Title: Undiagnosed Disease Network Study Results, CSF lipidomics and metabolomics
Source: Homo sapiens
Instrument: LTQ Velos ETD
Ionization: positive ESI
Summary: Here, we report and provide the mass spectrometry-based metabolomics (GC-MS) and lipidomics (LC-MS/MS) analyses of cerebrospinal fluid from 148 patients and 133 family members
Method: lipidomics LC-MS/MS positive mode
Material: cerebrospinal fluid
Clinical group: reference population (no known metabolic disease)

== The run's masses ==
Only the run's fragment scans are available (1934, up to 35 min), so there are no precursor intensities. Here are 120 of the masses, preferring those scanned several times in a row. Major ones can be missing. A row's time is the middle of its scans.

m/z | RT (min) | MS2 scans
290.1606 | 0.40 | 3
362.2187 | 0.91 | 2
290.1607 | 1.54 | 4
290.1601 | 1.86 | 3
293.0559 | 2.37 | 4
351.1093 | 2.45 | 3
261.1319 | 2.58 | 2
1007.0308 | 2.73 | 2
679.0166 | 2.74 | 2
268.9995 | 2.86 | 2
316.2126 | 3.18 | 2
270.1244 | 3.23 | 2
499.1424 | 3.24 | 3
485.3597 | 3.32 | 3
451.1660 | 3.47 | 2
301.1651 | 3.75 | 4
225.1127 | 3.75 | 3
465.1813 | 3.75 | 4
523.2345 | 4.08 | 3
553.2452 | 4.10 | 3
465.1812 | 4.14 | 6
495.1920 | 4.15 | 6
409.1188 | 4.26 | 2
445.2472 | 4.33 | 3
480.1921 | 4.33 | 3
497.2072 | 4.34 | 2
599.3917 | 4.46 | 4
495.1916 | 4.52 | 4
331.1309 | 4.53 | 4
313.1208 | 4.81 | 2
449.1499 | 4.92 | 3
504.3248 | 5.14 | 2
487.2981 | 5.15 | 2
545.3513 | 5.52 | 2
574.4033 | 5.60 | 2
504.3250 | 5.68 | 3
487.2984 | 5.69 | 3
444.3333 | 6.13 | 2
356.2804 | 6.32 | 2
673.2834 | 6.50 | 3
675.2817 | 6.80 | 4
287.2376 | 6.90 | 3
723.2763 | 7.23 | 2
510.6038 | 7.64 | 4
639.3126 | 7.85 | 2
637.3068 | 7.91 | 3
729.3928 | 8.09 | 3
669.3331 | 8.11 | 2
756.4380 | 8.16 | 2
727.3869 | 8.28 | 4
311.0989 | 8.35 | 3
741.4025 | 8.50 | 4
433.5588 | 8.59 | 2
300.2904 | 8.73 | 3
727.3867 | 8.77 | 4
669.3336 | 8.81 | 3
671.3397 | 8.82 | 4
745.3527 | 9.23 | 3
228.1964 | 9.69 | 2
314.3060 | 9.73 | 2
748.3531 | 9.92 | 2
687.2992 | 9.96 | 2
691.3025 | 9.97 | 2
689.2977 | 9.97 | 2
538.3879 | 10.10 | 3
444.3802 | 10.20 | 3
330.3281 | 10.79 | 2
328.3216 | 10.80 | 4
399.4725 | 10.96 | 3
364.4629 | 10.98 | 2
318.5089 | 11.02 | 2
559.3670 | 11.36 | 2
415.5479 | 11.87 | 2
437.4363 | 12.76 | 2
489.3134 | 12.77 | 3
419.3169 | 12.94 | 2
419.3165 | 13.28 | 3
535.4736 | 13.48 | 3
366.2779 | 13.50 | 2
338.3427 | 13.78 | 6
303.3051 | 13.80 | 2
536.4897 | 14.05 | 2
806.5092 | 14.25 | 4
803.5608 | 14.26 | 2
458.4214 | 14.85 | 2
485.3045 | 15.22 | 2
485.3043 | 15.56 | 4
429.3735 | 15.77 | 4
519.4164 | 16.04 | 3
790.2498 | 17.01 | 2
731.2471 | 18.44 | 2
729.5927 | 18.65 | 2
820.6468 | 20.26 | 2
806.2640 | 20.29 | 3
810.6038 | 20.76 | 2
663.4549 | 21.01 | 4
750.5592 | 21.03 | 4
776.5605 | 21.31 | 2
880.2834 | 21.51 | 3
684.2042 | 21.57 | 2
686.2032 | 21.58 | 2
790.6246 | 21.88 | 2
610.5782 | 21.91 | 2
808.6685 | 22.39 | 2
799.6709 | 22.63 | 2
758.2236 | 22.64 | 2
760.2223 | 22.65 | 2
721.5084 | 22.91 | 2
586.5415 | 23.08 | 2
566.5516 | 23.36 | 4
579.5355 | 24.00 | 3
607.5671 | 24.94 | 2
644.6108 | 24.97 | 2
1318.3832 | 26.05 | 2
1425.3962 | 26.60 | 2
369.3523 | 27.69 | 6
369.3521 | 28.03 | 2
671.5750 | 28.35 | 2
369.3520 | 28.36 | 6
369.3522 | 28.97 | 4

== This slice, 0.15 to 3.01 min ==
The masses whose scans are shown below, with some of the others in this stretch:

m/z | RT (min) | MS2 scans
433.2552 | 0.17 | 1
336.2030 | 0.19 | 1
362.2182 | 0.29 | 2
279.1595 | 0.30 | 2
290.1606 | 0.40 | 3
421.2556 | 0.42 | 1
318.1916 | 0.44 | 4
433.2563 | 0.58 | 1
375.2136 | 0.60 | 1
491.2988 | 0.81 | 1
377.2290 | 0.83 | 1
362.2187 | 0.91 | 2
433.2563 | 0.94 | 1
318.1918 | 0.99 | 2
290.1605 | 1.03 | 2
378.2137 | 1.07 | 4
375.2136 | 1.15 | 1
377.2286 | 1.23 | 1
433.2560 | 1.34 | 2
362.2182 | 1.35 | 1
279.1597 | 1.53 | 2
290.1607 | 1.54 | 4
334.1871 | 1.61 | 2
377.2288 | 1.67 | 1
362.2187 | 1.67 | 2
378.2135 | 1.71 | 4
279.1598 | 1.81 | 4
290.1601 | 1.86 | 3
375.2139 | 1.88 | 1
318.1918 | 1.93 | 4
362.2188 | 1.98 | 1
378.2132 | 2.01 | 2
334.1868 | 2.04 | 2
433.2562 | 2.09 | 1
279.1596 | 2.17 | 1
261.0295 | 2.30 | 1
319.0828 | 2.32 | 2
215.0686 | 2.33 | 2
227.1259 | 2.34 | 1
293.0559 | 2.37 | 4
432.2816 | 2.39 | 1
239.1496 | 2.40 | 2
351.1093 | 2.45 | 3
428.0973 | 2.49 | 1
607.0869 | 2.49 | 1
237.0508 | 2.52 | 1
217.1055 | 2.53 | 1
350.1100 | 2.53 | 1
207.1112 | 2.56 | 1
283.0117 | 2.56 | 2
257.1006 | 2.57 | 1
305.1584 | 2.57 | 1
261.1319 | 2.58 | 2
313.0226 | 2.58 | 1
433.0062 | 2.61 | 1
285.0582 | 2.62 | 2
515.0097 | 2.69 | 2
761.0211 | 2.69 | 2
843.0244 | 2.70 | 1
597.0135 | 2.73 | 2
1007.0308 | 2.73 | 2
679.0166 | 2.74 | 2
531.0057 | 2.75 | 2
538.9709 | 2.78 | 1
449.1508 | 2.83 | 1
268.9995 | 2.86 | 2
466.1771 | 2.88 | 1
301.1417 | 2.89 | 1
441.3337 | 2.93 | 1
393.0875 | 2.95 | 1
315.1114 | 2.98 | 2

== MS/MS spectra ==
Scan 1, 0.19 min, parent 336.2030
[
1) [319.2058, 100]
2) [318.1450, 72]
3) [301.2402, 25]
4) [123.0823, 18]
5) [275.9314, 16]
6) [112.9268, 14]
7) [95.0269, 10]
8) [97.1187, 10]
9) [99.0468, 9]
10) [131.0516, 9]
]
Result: Best ion formula, uncertain: C15H30NO7+. This ion alone may not settle the call. Some main peaks are unassigned, so the spectrum may be mixed.

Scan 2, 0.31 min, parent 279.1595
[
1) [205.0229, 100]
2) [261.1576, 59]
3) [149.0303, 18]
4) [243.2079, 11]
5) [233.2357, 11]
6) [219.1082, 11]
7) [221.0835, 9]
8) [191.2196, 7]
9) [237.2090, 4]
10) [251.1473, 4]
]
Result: Ion formula C16H23O4+; adduct and structure open. This scan alone may not settle the call. Some main peaks are unassigned, so the spectrum may be mixed.

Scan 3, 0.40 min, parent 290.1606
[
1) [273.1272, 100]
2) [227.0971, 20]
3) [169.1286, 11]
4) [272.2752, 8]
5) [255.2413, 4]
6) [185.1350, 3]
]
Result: Ion formula C13H24NO6+; adduct and structure open. This scan alone may not settle the call. Some main peaks are unassigned, so the spectrum may be mixed.

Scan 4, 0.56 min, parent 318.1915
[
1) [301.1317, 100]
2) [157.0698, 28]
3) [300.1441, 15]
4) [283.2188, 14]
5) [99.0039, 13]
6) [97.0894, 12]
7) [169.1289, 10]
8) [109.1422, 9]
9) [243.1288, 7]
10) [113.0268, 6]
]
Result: Ion formula C15H28NO6+; adduct and structure open. This scan alone may not settle the call. Some main peaks are unassigned, so the spectrum may be mixed.

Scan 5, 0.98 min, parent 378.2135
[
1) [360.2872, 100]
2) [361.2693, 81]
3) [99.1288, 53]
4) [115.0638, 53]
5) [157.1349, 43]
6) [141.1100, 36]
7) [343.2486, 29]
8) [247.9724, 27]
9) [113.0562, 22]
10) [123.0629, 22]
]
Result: Ion formula C17H32NO8+; adduct and structure open. This scan alone may not settle the call.

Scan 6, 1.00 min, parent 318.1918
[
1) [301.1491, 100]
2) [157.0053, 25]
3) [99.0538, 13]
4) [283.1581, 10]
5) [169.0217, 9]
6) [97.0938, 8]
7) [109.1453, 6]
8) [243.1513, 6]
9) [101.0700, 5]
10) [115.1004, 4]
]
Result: Ion formula C15H28NO6+; adduct and structure open. This scan alone may not settle the call.

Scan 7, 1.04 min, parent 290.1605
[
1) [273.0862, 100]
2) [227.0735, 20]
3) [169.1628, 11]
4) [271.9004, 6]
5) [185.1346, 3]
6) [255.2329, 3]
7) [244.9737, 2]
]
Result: Ion formula C13H24NO6+; adduct and structure open. This scan alone may not settle the call. Some main peaks are unassigned, so the spectrum may be mixed.

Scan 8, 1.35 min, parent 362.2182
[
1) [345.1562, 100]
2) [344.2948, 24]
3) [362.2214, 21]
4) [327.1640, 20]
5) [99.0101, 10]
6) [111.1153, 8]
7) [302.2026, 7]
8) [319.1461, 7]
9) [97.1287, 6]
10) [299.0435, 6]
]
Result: Ion formula C17H32NO7+; adduct and structure open. This scan alone may not settle the call. Some main peaks are unassigned, so the spectrum may be mixed.

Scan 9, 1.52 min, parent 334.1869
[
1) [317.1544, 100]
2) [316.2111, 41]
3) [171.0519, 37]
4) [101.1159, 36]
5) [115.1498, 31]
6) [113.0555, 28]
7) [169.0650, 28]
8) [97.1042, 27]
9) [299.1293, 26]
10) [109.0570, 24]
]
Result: Best ion formula, uncertain: C15H28NO7+. This scan alone may not settle the call. Some main peaks are unassigned, so the spectrum may be mixed.

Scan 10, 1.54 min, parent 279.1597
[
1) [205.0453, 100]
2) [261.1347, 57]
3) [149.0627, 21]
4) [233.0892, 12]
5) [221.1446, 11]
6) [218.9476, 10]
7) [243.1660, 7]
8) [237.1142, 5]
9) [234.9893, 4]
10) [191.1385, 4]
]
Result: Ion formula C16H23O4+; adduct and structure open. This scan alone may not settle the call. Some main peaks are unassigned, so the spectrum may be mixed.

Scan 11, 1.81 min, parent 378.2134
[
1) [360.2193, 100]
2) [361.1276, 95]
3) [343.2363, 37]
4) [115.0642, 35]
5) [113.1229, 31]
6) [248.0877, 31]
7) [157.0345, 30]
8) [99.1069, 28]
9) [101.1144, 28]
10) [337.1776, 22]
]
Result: Best ion formula, uncertain: C17H32NO8+. This scan alone may not settle the call. Some main peaks are unassigned, so the spectrum may be mixed.

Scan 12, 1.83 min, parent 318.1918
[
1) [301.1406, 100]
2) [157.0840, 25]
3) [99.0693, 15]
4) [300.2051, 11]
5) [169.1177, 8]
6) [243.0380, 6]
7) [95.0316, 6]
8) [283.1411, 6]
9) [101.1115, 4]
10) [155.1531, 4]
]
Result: Ion formula C15H28NO6+; adduct and structure open. This scan alone may not settle the call. Some main peaks are unassigned, so the spectrum may be mixed.

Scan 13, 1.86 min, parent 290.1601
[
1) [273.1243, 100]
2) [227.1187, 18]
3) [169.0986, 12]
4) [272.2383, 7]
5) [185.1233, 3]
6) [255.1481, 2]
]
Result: Ion formula C13H24NO6+; adduct and structure open. This scan alone may not settle the call. Some main peaks are unassigned, so the spectrum may be mixed.

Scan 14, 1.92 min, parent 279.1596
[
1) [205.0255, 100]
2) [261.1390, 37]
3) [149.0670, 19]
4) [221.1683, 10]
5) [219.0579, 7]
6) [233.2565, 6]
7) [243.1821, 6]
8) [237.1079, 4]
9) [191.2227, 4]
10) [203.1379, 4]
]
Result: Ion formula C16H23O4+; adduct and structure open. This scan alone may not settle the call. Some main peaks are unassigned, so the spectrum may be mixed.

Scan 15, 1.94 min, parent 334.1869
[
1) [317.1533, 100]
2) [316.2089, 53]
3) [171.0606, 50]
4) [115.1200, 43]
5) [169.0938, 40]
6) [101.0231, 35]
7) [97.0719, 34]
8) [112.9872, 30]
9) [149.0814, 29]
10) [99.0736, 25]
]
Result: Low-mass fragments fit 101.0231 C4H5O3+. No confident formula. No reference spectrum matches.

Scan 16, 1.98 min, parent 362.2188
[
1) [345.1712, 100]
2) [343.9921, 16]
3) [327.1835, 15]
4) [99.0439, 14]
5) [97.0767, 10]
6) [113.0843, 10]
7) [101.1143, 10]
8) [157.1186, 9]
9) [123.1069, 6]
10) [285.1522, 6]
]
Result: Best ion formula, uncertain: C17H32NO7+. This scan alone may not settle the call. Some main peaks are unassigned, so the spectrum may be mixed.

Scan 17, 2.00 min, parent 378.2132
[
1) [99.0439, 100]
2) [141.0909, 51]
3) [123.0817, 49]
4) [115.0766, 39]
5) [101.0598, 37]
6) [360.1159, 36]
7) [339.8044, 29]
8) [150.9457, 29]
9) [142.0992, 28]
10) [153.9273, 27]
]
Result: Best ion formula, uncertain: C17H32NO8+. This scan alone may not settle the call.

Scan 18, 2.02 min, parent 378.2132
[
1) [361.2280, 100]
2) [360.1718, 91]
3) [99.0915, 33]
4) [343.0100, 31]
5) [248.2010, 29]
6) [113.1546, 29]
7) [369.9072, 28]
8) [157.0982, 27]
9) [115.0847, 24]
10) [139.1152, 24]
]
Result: Best ion formula, uncertain: C17H32NO8+. This scan alone may not settle the call. Some main peaks are unassigned, so the spectrum may be mixed.

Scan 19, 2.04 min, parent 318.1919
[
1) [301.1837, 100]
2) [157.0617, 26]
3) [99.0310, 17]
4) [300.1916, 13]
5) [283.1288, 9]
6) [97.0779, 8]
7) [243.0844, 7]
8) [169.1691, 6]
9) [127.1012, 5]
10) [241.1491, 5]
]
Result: Ion formula C15H28NO6+; adduct and structure open. This scan alone may not settle the call. Some main peaks are unassigned, so the spectrum may be mixed.

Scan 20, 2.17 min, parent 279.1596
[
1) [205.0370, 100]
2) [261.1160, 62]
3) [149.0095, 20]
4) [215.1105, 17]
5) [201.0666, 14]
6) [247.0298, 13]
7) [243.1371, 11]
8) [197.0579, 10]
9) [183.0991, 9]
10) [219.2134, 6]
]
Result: Ion formula C16H23O4+; adduct and structure open. This scan alone may not settle the call. Some main peaks are unassigned, so the spectrum may be mixed.

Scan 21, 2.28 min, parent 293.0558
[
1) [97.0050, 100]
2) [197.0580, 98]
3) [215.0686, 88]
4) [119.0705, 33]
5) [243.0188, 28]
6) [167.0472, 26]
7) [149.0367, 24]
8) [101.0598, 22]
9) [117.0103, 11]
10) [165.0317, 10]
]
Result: Low-mass fragments fit 119.0705 C5H11O3+, 101.0598 C5H9O2+. Formula candidates: C7H19O8P2+ 0.34; C12H15NaO5P+ 0.11. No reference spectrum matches.

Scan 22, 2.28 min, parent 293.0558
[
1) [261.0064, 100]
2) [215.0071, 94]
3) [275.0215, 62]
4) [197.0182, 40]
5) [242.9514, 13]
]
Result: Formula candidates: C14H11F2N2OS+ 0.11. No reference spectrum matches.

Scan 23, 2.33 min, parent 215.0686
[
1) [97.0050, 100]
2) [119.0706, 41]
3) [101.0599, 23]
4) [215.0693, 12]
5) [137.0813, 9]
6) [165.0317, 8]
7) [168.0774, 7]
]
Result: Best ion formula, uncertain: C6H16O6P+. (p = 0.68). Likely class: Organic phosphonic acids and derivatives.
Assigned peaks:
  215.0693: precursor
  165.0317: C5H10O4P+
  119.0706: C5H11O3+ (loss of CH5O3P)
  101.0599: C5H9O2+
  97.0050: CH6O3P+ (loss of C5H10O3)

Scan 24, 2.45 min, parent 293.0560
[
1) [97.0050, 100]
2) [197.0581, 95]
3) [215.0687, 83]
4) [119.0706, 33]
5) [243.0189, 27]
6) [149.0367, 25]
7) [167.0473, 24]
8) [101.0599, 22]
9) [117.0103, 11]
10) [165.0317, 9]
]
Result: Best ion formula, uncertain: C7H19O8P2+. This ion alone may not settle the call. (p = 0.66).
Assigned peaks:
  243.0189: C6H13O6P2+
  197.0581: C6H14O5P+ (loss of CH5O3P)
  167.0473: C5H12O4P+ (loss of C2H7O4P)
  165.0317: C5H10O4P+
  149.0367: C5H10O3P+
  119.0706: C5H11O3+ (loss of C2H8O5P2)
  101.0599: C5H9O2+
  97.0050: CH6O3P+ (loss of C6H13O5P)

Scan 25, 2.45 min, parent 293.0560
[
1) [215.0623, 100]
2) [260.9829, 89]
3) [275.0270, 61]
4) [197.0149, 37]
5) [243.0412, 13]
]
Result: Best ion formula, uncertain: C7H19O8P2+. This ion alone may not settle the call. Some main peaks are unassigned, so the spectrum may be mixed.

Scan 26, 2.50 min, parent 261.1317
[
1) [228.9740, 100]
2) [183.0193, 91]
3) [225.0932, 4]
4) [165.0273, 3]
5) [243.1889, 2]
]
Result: Ion formula C10H22NaO6+; adduct and structure open. This ion alone may not settle the call. Some main peaks are unassigned, so the spectrum may be mixed.

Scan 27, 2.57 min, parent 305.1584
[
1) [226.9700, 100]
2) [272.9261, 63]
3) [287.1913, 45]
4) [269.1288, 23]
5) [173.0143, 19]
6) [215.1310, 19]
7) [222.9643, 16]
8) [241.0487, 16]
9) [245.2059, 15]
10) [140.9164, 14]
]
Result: Best ion formula, uncertain: C12H26NaO7+. This ion alone may not settle the call.

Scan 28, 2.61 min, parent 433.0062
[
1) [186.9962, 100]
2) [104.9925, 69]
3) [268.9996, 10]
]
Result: Likely salt cluster ion: C10H15O10Na6+. (p = 0.87)

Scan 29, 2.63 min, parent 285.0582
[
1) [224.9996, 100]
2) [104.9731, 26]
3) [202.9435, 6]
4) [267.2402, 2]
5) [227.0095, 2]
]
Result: Formula candidates: C11H14ClN4OS+ 0.19. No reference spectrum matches.

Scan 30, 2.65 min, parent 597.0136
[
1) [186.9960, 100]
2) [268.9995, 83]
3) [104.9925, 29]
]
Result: Likely salt cluster ion: C14H21O14Na8+. (p = 0.94)

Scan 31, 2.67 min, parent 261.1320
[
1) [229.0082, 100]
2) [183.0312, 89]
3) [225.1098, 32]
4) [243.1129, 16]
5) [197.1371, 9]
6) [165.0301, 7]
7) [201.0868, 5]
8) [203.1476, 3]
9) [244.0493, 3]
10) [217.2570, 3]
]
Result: Best ion formula, uncertain: C10H22NaO6+. This ion alone may not settle the call.

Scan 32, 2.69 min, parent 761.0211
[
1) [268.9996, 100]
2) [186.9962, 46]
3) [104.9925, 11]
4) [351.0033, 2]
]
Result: Likely salt cluster ion: C18H27O18Na10+. (p = 0.85)

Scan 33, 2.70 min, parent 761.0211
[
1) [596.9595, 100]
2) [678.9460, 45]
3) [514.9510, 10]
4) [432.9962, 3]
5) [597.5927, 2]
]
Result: Likely salt cluster ion: C18H27O18Na10+. This scan alone may not settle the call. (p = 0.84)

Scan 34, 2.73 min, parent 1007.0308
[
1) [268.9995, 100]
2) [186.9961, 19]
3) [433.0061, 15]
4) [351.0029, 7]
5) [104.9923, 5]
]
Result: Likely salt cluster ion: C24H36O24Na13+. (p = 0.54)

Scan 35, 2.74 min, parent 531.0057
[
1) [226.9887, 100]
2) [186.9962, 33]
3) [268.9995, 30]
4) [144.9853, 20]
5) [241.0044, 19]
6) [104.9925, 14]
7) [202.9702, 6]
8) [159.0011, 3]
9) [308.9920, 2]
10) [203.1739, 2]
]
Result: Likely inorganic or metal-containing ion. This scan alone may not settle the call. (p = 0.78)

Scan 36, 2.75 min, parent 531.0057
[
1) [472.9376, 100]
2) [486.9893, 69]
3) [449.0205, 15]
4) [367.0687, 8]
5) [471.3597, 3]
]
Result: Likely inorganic or metal-containing ion. This scan alone may not settle the call. (p = 0.78)

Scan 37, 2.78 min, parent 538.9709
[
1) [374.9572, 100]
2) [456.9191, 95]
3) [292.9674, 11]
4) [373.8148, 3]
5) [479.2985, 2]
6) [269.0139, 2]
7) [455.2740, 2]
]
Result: Likely inorganic or metal-containing ion. This scan alone may not settle the call. (p = 0.78)

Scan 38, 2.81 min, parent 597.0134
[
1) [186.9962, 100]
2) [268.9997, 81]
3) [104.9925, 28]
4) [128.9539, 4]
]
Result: Likely salt cluster ion: C14H21O14Na8+. (p = 0.94)

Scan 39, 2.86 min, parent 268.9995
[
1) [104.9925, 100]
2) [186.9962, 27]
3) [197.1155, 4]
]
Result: Likely salt cluster ion: C6H9O6Na4+. (p = 0.97)

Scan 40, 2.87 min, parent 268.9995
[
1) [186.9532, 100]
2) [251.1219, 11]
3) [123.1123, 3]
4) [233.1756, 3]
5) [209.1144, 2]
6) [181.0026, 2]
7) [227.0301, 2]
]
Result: Likely salt cluster ion: C6H9O6Na4+. This scan alone may not settle the call. (p = 0.95)

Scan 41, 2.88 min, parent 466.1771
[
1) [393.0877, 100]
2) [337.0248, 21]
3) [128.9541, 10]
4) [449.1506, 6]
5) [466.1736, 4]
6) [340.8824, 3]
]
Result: Formula candidates: C28H24N3O4+ 0.87. If C28H24N3O4+: peaks explained: 449.1506 C28H21N2O4+, 393.0877 C24H13N2O4+. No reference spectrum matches.

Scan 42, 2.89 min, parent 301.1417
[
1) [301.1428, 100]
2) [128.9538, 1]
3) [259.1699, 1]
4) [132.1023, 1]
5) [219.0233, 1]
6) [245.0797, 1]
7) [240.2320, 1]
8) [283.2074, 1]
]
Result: Best ion formula, uncertain: C16H22NaO4+.

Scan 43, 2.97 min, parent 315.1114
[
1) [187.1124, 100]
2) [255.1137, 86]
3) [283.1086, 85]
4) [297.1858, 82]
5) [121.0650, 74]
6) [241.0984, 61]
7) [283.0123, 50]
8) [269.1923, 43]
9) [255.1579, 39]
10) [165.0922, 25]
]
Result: Low-mass fragments fit 121.0650 C8H9O+. No confident formula. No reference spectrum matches.

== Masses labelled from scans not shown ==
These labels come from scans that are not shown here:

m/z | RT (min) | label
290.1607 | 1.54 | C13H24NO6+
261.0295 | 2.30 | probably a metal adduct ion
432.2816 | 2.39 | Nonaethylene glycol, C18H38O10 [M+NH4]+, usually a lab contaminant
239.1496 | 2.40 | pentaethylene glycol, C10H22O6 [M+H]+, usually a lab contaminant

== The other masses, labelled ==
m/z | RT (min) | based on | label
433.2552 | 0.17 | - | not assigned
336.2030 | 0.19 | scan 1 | tentatively C15H30NO7+ (the spectrum may be mixed)
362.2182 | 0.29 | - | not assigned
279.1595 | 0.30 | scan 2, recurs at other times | probably C16H23O4+ (the spectrum may be mixed) (perhaps background, or a peak's tail)
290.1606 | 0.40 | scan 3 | probably C13H24NO6+ (the spectrum may be mixed)
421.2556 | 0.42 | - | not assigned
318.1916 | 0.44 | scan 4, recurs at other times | probably C15H28NO6+ (the spectrum may be mixed) (perhaps background, or a peak's tail)
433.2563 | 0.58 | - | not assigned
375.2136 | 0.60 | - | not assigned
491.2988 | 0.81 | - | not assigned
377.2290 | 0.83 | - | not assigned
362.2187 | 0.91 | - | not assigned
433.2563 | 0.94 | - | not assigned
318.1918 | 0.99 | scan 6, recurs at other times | probably C15H28NO6+ (perhaps background, or a peak's tail)
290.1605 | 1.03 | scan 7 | probably C13H24NO6+ (the spectrum may be mixed)
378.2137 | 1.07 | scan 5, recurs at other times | probably C17H32NO8+ (perhaps background, or a peak's tail)
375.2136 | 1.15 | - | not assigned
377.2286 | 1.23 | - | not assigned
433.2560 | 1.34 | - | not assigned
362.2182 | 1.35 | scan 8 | probably C17H32NO7+ (the spectrum may be mixed)
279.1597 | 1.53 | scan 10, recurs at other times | probably C16H23O4+ (the spectrum may be mixed) (perhaps background, or a peak's tail)
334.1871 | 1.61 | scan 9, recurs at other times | tentatively C15H28NO7+ (the spectrum may be mixed) (perhaps background, or a peak's tail)
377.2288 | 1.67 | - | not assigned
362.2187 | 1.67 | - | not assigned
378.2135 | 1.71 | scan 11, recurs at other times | tentatively C17H32NO8+ (the spectrum may be mixed) (perhaps background, or a peak's tail)
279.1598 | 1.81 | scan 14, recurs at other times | probably C16H23O4+ (the spectrum may be mixed) (perhaps background, or a peak's tail)
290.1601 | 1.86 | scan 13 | probably C13H24NO6+ (the spectrum may be mixed)
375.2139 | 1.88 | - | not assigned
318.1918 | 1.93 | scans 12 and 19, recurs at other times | probably C15H28NO6+ (the spectrum may be mixed) (perhaps background, or a peak's tail)
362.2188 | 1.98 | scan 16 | tentatively C17H32NO7+ (the spectrum may be mixed)
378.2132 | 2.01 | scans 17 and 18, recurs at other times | tentatively C17H32NO8+ (perhaps background, or a peak's tail)
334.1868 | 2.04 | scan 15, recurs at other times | not assigned (perhaps background, or a peak's tail)
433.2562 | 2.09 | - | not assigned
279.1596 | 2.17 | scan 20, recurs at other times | probably C16H23O4+ (the spectrum may be mixed) (perhaps background, or a peak's tail)
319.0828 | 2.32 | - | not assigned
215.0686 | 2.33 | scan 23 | tentatively C6H16O6P+
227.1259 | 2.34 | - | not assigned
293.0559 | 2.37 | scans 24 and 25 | tentatively C7H19O8P2+
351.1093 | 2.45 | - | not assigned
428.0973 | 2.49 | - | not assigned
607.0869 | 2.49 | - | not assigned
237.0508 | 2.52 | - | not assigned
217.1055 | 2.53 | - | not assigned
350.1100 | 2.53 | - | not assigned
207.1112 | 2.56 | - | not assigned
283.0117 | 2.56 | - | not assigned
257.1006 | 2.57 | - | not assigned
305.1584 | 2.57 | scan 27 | tentatively C12H26NaO7+
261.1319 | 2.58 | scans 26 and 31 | probably C10H22NaO6+ (the spectrum may be mixed)
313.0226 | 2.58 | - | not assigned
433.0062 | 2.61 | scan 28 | probably a salt cluster ion
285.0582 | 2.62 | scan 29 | not assigned
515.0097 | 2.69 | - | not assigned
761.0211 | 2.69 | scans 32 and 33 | probably a salt cluster ion
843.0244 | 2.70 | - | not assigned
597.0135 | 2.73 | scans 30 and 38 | probably a salt cluster ion
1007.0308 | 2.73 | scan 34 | probably a salt cluster ion
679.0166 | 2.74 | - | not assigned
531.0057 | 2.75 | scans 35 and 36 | probably an inorganic or metal-containing ion
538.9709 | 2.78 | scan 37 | probably an inorganic or metal-containing ion
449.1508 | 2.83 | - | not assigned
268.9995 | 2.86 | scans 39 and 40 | probably a salt cluster ion
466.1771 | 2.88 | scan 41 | not assigned
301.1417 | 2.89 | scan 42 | tentatively C16H22NaO4+
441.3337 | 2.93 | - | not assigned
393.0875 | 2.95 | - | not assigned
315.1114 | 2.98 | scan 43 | not assigned